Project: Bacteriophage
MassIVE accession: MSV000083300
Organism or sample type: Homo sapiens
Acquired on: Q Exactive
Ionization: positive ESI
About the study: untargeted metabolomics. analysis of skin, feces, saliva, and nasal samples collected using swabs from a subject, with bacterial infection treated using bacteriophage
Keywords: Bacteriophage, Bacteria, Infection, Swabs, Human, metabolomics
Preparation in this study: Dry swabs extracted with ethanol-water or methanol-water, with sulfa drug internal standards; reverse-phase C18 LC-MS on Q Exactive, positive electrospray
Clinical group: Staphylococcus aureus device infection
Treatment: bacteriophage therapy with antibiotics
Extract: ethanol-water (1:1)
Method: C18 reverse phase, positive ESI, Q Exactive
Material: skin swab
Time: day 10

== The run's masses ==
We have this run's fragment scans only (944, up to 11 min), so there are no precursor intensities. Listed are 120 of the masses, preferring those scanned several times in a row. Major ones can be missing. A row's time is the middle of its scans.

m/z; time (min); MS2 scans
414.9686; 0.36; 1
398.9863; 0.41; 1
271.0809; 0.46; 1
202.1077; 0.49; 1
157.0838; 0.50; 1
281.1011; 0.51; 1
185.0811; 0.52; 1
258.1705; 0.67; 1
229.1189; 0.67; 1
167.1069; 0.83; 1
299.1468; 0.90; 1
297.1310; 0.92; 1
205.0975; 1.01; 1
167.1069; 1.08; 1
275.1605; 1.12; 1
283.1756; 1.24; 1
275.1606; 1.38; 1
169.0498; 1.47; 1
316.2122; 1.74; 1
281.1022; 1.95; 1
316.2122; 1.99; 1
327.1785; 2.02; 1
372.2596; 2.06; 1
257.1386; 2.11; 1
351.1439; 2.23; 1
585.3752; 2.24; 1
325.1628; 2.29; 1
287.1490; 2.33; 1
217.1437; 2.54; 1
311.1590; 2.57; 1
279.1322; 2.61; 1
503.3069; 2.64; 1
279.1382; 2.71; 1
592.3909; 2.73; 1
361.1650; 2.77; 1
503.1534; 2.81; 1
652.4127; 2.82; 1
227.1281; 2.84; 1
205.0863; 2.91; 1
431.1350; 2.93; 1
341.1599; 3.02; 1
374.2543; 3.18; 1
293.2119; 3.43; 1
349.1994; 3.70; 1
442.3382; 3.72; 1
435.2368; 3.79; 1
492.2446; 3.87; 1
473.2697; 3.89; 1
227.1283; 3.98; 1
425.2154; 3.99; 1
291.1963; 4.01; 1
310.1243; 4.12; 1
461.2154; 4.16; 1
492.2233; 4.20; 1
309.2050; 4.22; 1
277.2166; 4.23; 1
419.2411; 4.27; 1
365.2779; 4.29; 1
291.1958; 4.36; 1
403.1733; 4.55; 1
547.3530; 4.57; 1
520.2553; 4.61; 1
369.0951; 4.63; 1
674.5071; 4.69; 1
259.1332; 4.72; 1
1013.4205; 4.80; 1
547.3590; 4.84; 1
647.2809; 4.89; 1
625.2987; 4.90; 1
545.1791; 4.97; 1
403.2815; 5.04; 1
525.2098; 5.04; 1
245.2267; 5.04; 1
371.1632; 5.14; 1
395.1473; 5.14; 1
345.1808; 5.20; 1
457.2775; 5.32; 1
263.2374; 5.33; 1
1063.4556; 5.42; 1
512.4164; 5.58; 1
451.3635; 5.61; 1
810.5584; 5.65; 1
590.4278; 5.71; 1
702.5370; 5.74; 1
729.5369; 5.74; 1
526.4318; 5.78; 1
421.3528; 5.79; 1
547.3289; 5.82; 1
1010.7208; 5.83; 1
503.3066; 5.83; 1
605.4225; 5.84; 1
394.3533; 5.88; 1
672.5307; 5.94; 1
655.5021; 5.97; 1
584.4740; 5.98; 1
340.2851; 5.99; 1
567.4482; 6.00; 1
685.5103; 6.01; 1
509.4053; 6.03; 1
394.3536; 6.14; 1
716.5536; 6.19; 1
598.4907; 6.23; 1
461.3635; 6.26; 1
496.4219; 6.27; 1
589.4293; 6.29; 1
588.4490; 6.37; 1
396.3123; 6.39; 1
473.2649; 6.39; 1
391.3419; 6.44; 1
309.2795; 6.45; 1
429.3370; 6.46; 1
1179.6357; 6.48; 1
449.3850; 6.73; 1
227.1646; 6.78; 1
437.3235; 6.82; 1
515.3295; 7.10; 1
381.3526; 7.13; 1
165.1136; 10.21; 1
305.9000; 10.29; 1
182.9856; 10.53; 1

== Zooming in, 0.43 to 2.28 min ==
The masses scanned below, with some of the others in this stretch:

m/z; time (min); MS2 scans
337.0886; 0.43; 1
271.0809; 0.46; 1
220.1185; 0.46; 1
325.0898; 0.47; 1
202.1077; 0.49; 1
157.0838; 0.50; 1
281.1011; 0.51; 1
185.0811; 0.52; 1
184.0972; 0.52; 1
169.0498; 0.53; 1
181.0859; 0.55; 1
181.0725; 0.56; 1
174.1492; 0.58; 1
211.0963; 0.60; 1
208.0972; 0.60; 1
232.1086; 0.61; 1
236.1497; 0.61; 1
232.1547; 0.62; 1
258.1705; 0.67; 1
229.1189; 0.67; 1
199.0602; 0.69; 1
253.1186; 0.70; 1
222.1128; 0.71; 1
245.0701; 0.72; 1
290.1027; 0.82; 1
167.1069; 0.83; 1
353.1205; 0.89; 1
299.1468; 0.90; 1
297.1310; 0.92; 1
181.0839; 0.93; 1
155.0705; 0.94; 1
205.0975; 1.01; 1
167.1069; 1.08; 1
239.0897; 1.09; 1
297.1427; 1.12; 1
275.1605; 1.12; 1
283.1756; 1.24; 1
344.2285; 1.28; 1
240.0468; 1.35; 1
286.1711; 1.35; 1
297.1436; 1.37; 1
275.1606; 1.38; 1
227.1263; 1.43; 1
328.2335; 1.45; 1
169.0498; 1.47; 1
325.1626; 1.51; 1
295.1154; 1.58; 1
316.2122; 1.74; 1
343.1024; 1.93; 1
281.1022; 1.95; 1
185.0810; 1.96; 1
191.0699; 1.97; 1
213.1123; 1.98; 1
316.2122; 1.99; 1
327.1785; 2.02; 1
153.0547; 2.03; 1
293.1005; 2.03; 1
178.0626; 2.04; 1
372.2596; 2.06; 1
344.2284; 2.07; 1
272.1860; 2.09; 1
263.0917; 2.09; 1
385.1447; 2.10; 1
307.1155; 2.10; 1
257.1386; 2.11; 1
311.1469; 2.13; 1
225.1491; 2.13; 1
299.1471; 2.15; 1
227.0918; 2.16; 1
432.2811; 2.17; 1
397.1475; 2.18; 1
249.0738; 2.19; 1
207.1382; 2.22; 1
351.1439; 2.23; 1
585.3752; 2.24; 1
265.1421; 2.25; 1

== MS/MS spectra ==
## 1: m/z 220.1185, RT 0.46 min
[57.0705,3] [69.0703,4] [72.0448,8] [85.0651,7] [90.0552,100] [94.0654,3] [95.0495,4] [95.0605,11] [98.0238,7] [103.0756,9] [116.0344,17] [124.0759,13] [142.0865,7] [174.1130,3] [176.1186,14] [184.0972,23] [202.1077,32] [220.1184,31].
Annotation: Neutral losses: H2O (water) to 202.1077. [M+H]+ of pantothenic acid (C9H17NO5); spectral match. CC(C)(CO)C(O)C(=O)NCCC(=O)O. Compound class: Organic oxygen compounds > Organooxygen compounds.

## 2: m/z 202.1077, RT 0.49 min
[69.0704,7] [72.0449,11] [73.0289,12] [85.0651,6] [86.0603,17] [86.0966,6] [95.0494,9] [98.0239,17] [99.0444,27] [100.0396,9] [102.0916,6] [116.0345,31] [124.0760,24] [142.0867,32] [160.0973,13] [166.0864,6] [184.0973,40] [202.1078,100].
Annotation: Comes out with scan 1, and together they fit one molecule, C9H17NO5, as [M+H]+ there and [M+H-H2O]+ here. So this ion is probably C9H16NO4+.

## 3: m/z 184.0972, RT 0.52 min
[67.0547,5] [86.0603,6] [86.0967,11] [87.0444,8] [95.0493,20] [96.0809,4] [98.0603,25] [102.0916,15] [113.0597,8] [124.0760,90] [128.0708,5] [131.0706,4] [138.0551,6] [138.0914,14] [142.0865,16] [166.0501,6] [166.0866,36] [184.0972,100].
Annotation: Appears at about the same time as scan 1, and together they fit one molecule, C9H17NO5, as [M+H]+ there and [M+H-2H2O]+ here. So this ion is probably C9H14NO3+.

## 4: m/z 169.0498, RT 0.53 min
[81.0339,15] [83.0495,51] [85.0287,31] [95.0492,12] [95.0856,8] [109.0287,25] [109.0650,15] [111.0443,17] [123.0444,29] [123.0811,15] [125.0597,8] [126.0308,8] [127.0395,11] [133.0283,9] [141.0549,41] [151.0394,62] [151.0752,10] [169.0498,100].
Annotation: Likely formula C8H8O4 ([M+H]+, ion C8H9O4+). (p = 0.81)

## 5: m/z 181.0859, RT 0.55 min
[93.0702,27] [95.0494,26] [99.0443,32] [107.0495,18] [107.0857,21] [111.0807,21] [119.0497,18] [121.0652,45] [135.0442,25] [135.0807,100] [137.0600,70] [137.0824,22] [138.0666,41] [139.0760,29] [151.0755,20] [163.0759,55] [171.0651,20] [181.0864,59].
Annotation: Assigned ions: 163.0759 C10H11O2+, 137.0600 C8H9O2+, 135.0807 C9H11O+. Ion formula C10H13O3+; adduct and structure open. (p = 1.00)

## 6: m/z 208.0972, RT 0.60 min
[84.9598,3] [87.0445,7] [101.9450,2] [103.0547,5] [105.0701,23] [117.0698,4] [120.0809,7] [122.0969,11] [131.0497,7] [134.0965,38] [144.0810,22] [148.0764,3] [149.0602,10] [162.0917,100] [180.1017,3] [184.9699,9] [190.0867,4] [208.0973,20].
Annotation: Assigned product ions: 162.0917 C10H12NO+, 134.0965 C9H12N+, 105.0701 C8H9+. Likely formula C11H13NO3 ([M+H]+, ion C11H14NO3+). (p = 0.95) Likely class: Carboxylic acids and derivatives.

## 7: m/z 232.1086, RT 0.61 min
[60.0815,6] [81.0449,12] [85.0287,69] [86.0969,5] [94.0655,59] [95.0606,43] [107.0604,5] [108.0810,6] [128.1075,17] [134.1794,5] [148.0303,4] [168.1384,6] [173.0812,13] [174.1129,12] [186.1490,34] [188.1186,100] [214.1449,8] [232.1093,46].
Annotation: Fragments: 188.1186 C11H14N3+, 85.0287 C4H5O2+. Ion formula C12H14N3O2+; adduct and structure open. (p = 0.98)

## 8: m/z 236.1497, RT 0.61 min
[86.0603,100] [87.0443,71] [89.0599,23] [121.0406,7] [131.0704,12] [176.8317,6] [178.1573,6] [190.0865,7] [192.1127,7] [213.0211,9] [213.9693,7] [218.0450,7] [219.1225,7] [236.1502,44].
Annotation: Peaks explained: 131.0704 C6H11O3+, 89.0599 C4H9O2+, 87.0443 C4H7O2+, 86.0603 C4H8NO+. Likely formula C10H21NO5 ([M+H]+, ion C10H22NO5+). (p = 0.95).
Ranked candidates for C10H21NO5 [M+H]+:
48% 2-[2-(2-hydroxyethoxy)ethoxy]ethyl 4-aminobutanoate, NCCCC(=O)OCCOCCOCCO
4% 4-[2-[2-(2-hydroxyethoxy)ethoxy]ethoxy]butanamide, NC(=O)CCCOCCOCCOCCO
48% none of these

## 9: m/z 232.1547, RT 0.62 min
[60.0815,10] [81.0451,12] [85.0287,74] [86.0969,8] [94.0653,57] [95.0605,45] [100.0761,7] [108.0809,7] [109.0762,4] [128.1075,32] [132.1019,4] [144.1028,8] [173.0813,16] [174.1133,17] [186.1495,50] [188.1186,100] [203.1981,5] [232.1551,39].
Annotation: Fragment formulas: 94.0653 C6H8N+, 85.0287 C4H5O2+. [M+H]+ of CAR 4:0, C11H21NO4 (rule-based lipid annotation). Branching and the place of the chain on the backbone are not determined.

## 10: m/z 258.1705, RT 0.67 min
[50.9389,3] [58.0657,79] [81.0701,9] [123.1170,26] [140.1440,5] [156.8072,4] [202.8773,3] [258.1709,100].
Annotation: Assigned ions: 140.1440 C9H18N+, 123.1170 C9H15+, 81.0701 C6H9+, 58.0657 C3H8N+. Likely formula C13H23NO4 ([M+H]+, ion C13H24NO4+). (p = 0.99).
Ranked candidates for C13H23NO4 [M+H]+:
39% 4-oxo-4-(2,2,6,6-tetramethylpiperidin-4-yl)oxybutanoic acid, CC1(C)CC(OC(=O)CCC(=O)O)CC(C)(C)N1
7% COC(=O)CC(=O)OC1CC(C)(C)NC(C)(C)C1
54% none of these

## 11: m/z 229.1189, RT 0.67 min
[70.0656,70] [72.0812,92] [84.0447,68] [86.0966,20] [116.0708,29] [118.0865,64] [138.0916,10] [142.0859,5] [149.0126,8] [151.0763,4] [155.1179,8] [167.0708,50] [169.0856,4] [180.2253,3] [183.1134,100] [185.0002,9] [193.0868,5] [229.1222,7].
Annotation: Fragment formulas: 183.1134 C9H15N2O2+, 72.0812 C4H10N+. Likely formula C10H16N2O4 ([M+H]+, ion C10H17N2O4+). (p = 0.96) Likely class: Carboxylic acids and derivatives.

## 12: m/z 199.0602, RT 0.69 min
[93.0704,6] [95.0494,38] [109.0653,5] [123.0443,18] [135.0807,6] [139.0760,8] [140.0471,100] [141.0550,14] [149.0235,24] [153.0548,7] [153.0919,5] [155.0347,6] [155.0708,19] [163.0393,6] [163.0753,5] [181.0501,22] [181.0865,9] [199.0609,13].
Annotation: Assigned ions: 181.0501 C9H9O4+, 155.0708 C8H11O3+, 149.0235 C8H5O3+, 95.0494 C6H7O+. Likely formula C9H10O5 ([M+H]+, ion C9H11O5+). (p = 0.99). Likely class: Benzene and substituted derivatives.
Ranked candidates for C9H10O5 [M+H]+:
12% Syringic acid, COc1cc(C(=O)O)cc(OC)c1O
9% 3-Hydroxy-4,5-dimethoxybenzoic acid, COc1cc(C(=O)O)cc(O)c1OC
79% none of these

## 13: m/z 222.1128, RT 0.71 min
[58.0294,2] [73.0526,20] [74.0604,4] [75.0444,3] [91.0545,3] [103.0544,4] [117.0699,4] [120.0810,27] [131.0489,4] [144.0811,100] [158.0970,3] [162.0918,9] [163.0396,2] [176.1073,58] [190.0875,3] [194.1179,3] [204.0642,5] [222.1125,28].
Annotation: Peaks explained: 176.1073 C11H14NO+, 144.0811 C10H10N+. Ion formula C12H16NO3+; adduct and structure open. (p = 1.00). Likely class: Carboxylic acids and derivatives.
Ranked candidates for C12H17NO4 [M+H-H2O]+:
18% CC(NC(Cc1ccccc1)C(=O)O)C(O)O
82% none of these

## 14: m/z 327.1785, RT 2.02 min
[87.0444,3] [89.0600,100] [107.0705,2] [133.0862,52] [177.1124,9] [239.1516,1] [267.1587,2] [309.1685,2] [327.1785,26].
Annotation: Ion formula C15H28NaO6+; adduct and structure open. A better scan would help confirm this. (p = 0.92)

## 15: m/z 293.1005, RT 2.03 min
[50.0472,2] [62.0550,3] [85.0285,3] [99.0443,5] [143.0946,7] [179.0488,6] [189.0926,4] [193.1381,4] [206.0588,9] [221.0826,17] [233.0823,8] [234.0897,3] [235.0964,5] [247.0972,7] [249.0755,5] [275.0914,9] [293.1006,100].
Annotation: Low-mass fragments fit 99.0443 C5H7O2+, 85.0285 C4H5O2+. No confident formula. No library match.

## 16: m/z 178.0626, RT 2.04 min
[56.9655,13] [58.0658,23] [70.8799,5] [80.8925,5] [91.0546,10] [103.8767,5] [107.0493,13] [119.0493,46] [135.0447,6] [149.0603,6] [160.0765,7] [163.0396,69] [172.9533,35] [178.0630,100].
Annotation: Probably not a sample metabolite as such: calcium adduct ion, CaC4H14N2O3+. (p = 0.57)

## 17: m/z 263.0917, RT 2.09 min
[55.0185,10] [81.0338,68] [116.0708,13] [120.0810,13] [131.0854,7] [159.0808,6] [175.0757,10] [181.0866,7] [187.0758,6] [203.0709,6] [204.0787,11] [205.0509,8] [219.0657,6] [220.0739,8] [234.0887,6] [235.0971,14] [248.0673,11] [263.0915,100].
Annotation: Neutral losses: CO to 235.0971. Low-mass fragments fit 131.0854 C10H11+, 120.0810 C8H10N+, 116.0708 C5H10NO2+, 81.0338 C5H5O+, 55.0185 C3H3O+. Possible markers: 120.0810 (phenylalanine immonium). No confident formula. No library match.

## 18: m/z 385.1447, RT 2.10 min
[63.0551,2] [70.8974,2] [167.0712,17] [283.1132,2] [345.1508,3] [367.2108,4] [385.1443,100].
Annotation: Low-mass fragments fit 167.0712 C9H11O3+. Candidate ion formulas, none certain: C19H27Cl2N2O2+, score 0.15. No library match.

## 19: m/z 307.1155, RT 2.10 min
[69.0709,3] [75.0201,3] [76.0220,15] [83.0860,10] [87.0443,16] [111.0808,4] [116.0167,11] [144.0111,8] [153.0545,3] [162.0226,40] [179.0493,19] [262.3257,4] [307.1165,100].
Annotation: Best ion formula, uncertain: C14H20NaO6+. A better scan would help confirm this.

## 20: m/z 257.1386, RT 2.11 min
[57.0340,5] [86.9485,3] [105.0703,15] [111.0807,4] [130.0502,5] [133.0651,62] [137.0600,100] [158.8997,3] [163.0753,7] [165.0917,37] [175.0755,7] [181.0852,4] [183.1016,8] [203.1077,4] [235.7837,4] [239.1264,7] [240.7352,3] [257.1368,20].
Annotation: Fragment formulas: 165.0917 C10H13O2+, 137.0600 C8H9O2+, 133.0651 C9H9O+. Tentatively 2-[4-(3-Hydroxypropyl)-2-methoxyphenoxy]-1,3-propanediol, COc1cc(CCCO)ccc1OC(CO)CO (C13H20O5, [M+H]+). (p = 0.64). Likely class: Phenol ethers.
Ranked candidates for C13H20O5 [M+H]+:
64% 2-[4-(3-Hydroxypropyl)-2-methoxyphenoxy]-1,3-propanediol, COc1cc(CCCO)ccc1OC(CO)CO
36% none of these

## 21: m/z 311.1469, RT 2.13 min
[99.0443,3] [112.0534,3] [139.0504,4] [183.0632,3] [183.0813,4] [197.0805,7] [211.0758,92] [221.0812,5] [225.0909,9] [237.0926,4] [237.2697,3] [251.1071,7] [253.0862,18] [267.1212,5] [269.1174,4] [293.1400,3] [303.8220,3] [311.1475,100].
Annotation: Ion formula C14H24NaO6+; adduct and structure open. A better scan would help confirm this. Much of the strong signal is not assigned to this ion.

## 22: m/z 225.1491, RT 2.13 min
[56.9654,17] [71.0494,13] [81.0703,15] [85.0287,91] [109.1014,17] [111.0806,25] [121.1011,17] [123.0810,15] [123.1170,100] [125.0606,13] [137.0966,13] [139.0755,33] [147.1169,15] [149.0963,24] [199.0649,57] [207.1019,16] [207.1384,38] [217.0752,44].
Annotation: Assigned product ions: 207.1384 C13H19O2+, 123.1170 C9H15+, 85.0287 C4H5O2+. Likely formula C13H20O3 ([M+H]+, ion C13H21O3+). (p = 0.95)

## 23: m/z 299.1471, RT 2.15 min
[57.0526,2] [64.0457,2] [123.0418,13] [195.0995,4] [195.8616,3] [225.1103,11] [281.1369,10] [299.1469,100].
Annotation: Neutral losses: H2O to 281.1369. Fragment formulas: 281.1369 C13H22NaO5+, 225.1103 C10H18NaO4+, 195.0995 C9H16NaO3+, 123.0418 C5H8NaO2+. Likely formula C13H24O6 ([M+Na]+, ion C13H24NaO6+). (p = 0.72)

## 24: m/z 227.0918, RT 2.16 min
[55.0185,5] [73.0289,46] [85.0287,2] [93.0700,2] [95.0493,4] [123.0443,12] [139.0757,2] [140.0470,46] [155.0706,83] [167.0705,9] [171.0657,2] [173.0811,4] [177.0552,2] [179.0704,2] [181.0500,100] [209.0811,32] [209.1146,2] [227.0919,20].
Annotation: Neutral losses: H2O to 209.0811, C2H6O to 181.0500. Fragments: 209.0811 C11H13O4+, 181.0500 C9H9O4+, 155.0706 C8H11O3+, 73.0289 C3H5O2+. [M+H]+ of C11H14O5, probably COc1cc(C(=O)CCO)cc(OC)c1O. (p = 0.73). Likely class: Organooxygen compounds.
Ranked candidates for C11H14O5 [M+H]+:
73% COc1cc(C(=O)CCO)cc(OC)c1O
27% none of these

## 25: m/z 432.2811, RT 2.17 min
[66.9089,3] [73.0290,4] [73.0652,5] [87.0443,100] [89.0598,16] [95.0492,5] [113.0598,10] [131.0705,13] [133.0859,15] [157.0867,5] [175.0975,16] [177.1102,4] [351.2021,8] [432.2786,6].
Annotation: Fragments: 175.0975 C8H15O4+, 87.0443 C4H7O2+. [M+NH4]+ of C18H38O10, probably Nonaethylene glycol, OCCOCCOCCOCCOCCOCCOCCOCCOCCO. (p = 0.79). Likely class: Organooxygen compounds.
Ranked candidates for C18H38O10 [M+NH4]+:
79% Nonaethylene glycol, OCCOCCOCCOCCOCCOCCOCCOCCOCCO
21% none of these

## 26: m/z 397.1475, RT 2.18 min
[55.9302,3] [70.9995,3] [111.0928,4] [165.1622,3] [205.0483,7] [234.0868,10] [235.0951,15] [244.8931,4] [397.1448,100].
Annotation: Neutral losses: C6H10O5 to 235.0951. Candidate ion formulas, none certain: C17H26NaO9+, score 0.50. The first would be C17H26O9 as [M+Na]+. Under C17H26NaO9+: assigned ions: 235.0951 C11H16NaO4+, 205.0483 C9H10NaO4+. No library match.

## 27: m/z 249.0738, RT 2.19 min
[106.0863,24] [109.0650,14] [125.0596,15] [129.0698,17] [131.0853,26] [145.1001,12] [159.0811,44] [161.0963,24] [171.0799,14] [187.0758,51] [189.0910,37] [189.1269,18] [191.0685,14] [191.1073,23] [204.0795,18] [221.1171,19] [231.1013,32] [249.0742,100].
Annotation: Comes out with scan 24, and the two masses fit one molecule, C11H14O5, as [M+H]+ there and [M+Na]+ here. That would make the ion C11H14NaO5+.

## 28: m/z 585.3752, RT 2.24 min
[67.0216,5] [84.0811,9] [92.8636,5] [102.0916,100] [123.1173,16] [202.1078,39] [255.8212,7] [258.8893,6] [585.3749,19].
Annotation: Assigned ions: 202.1078 C9H16NO4+, 123.1173 C9H15+, 102.0916 C5H12NO+, 84.0811 C5H10N+. Best ion formula, uncertain: C30H53N2O9+. (p = 0.69).
Ranked candidates for C30H52N2O9 [M+H]+:
10% CC1(C)CC(OC(=O)CCC(=O)OC2CC(C)(C)N(CCOC(=O)CCC(=O)O)C(C)(C)C2)CC(C)(C)N1CCO (in silico)
90% none of these

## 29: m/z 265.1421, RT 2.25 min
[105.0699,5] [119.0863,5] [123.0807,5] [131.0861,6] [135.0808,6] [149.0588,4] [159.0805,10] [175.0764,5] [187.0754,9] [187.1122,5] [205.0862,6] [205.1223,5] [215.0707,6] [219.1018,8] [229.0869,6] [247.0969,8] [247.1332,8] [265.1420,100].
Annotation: Best ion formula, uncertain: C13H22NaO4+. A better scan would help confirm this.

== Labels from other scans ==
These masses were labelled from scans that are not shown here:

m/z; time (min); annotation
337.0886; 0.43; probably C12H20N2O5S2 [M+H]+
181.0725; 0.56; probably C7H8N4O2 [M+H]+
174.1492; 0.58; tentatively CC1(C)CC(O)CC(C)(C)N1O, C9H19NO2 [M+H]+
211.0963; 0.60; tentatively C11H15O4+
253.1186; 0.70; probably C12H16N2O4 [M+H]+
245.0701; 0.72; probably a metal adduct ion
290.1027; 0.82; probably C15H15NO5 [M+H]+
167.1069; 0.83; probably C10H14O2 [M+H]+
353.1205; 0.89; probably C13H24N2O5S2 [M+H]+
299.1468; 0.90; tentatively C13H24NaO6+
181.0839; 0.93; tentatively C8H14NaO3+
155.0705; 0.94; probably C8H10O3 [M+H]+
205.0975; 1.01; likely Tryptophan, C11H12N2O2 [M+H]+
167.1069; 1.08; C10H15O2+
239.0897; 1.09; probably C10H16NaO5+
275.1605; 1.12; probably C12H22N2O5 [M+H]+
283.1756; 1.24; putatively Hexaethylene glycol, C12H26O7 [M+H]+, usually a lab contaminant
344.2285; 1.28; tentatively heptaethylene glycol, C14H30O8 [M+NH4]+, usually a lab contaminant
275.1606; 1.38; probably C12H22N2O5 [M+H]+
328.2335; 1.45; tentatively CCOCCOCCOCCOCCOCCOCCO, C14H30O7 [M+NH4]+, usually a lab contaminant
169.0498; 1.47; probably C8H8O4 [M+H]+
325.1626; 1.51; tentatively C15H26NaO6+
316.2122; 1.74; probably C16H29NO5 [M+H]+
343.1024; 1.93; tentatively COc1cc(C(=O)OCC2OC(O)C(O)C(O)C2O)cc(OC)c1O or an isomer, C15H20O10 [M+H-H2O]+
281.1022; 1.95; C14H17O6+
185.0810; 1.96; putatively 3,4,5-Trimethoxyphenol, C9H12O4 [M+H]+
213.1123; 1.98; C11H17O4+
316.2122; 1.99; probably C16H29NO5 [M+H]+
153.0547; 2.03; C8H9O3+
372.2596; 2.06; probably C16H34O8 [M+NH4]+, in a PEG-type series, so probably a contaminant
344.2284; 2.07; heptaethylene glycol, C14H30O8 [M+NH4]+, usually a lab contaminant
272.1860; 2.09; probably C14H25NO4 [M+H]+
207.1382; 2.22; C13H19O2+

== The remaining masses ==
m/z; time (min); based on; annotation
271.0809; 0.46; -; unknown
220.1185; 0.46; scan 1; putatively pantothenic acid, C9H17NO5 [M+H]+
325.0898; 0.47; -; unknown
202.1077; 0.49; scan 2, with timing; probably [M+H-H2O]+ of the molecule that gives 220.1185 (putatively pantothenic acid)
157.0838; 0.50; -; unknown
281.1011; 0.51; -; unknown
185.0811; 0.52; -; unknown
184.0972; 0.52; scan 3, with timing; probably [M+H-2H2O]+ of the molecule that gives 220.1185 (putatively pantothenic acid)
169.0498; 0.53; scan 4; probably C8H8O4 [M+H]+
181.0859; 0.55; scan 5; C10H13O3+
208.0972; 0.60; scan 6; probably C11H13NO3 [M+H]+
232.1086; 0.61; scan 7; C12H14N3O2+
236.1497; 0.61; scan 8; probably C10H21NO5 [M+H]+
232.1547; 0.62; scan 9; CAR 4:0, C11H21NO4 [M+H]+
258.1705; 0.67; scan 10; probably C13H23NO4 [M+H]+
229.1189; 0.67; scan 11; probably C10H16N2O4 [M+H]+
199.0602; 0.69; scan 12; probably C9H10O5 [M+H]+
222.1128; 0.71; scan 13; C12H16NO3+
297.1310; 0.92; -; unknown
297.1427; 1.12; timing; probably [M+Na]+ of the molecule that gives 275.1605 (C12H22N2O5)
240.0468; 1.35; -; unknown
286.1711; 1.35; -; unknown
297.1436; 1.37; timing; probably [M+Na]+ of the molecule that gives 275.1606 (C12H22N2O5)
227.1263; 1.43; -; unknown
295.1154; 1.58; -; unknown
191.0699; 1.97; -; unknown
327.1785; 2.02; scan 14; probably C15H28NaO6+
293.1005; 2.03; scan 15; unknown
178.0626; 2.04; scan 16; probably a calcium adduct ion
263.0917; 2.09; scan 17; unknown
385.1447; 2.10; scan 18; unknown
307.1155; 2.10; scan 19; tentatively C14H20NaO6+
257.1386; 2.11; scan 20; tentatively 2-[4-(3-Hydroxypropyl)-2-methoxyphenoxy]-1,3-propanediol, C13H20O5 [M+H]+
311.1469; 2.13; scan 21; probably C14H24NaO6+ (the spectrum may be mixed)
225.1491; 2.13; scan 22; probably C13H20O3 [M+H]+
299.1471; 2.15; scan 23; probably C13H24O6 [M+Na]+
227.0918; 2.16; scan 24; likely COc1cc(C(=O)CCO)cc(OC)c1O, C11H14O5 [M+H]+
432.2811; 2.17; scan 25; likely Nonaethylene glycol, C18H38O10 [M+NH4]+, usually a lab contaminant
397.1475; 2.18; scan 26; unknown
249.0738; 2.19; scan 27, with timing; probably [M+Na]+ of the molecule that gives 227.0918 (likely COc1cc(C(=O)CCO)cc(OC)c1O)
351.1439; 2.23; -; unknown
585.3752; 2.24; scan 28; tentatively C30H53N2O9+
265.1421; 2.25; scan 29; tentatively C13H22NaO4+

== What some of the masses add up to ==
- At 0.46 min, 3 masses probably come from one molecule, putatively pantothenic acid (C9H17NO5): 220.1185 [M+H]+, 202.1077 [M+H-H2O]+ and 184.0972 [M+H-2H2O]+.
- At 1.12 min, 2 masses probably come from one molecule, C12H22N2O5: 275.1605 [M+H]+ and 297.1427 [M+Na]+.
- At 1.38 min, 2 masses probably come from one molecule, C12H22N2O5: 275.1606 [M+H]+ and 297.1436 [M+Na]+.
- At 2.16 min, 2 masses probably come from one molecule, likely COc1cc(C(=O)CCO)cc(OC)c1O (C11H14O5): 227.0918 [M+H]+ and 249.0738 [M+Na]+.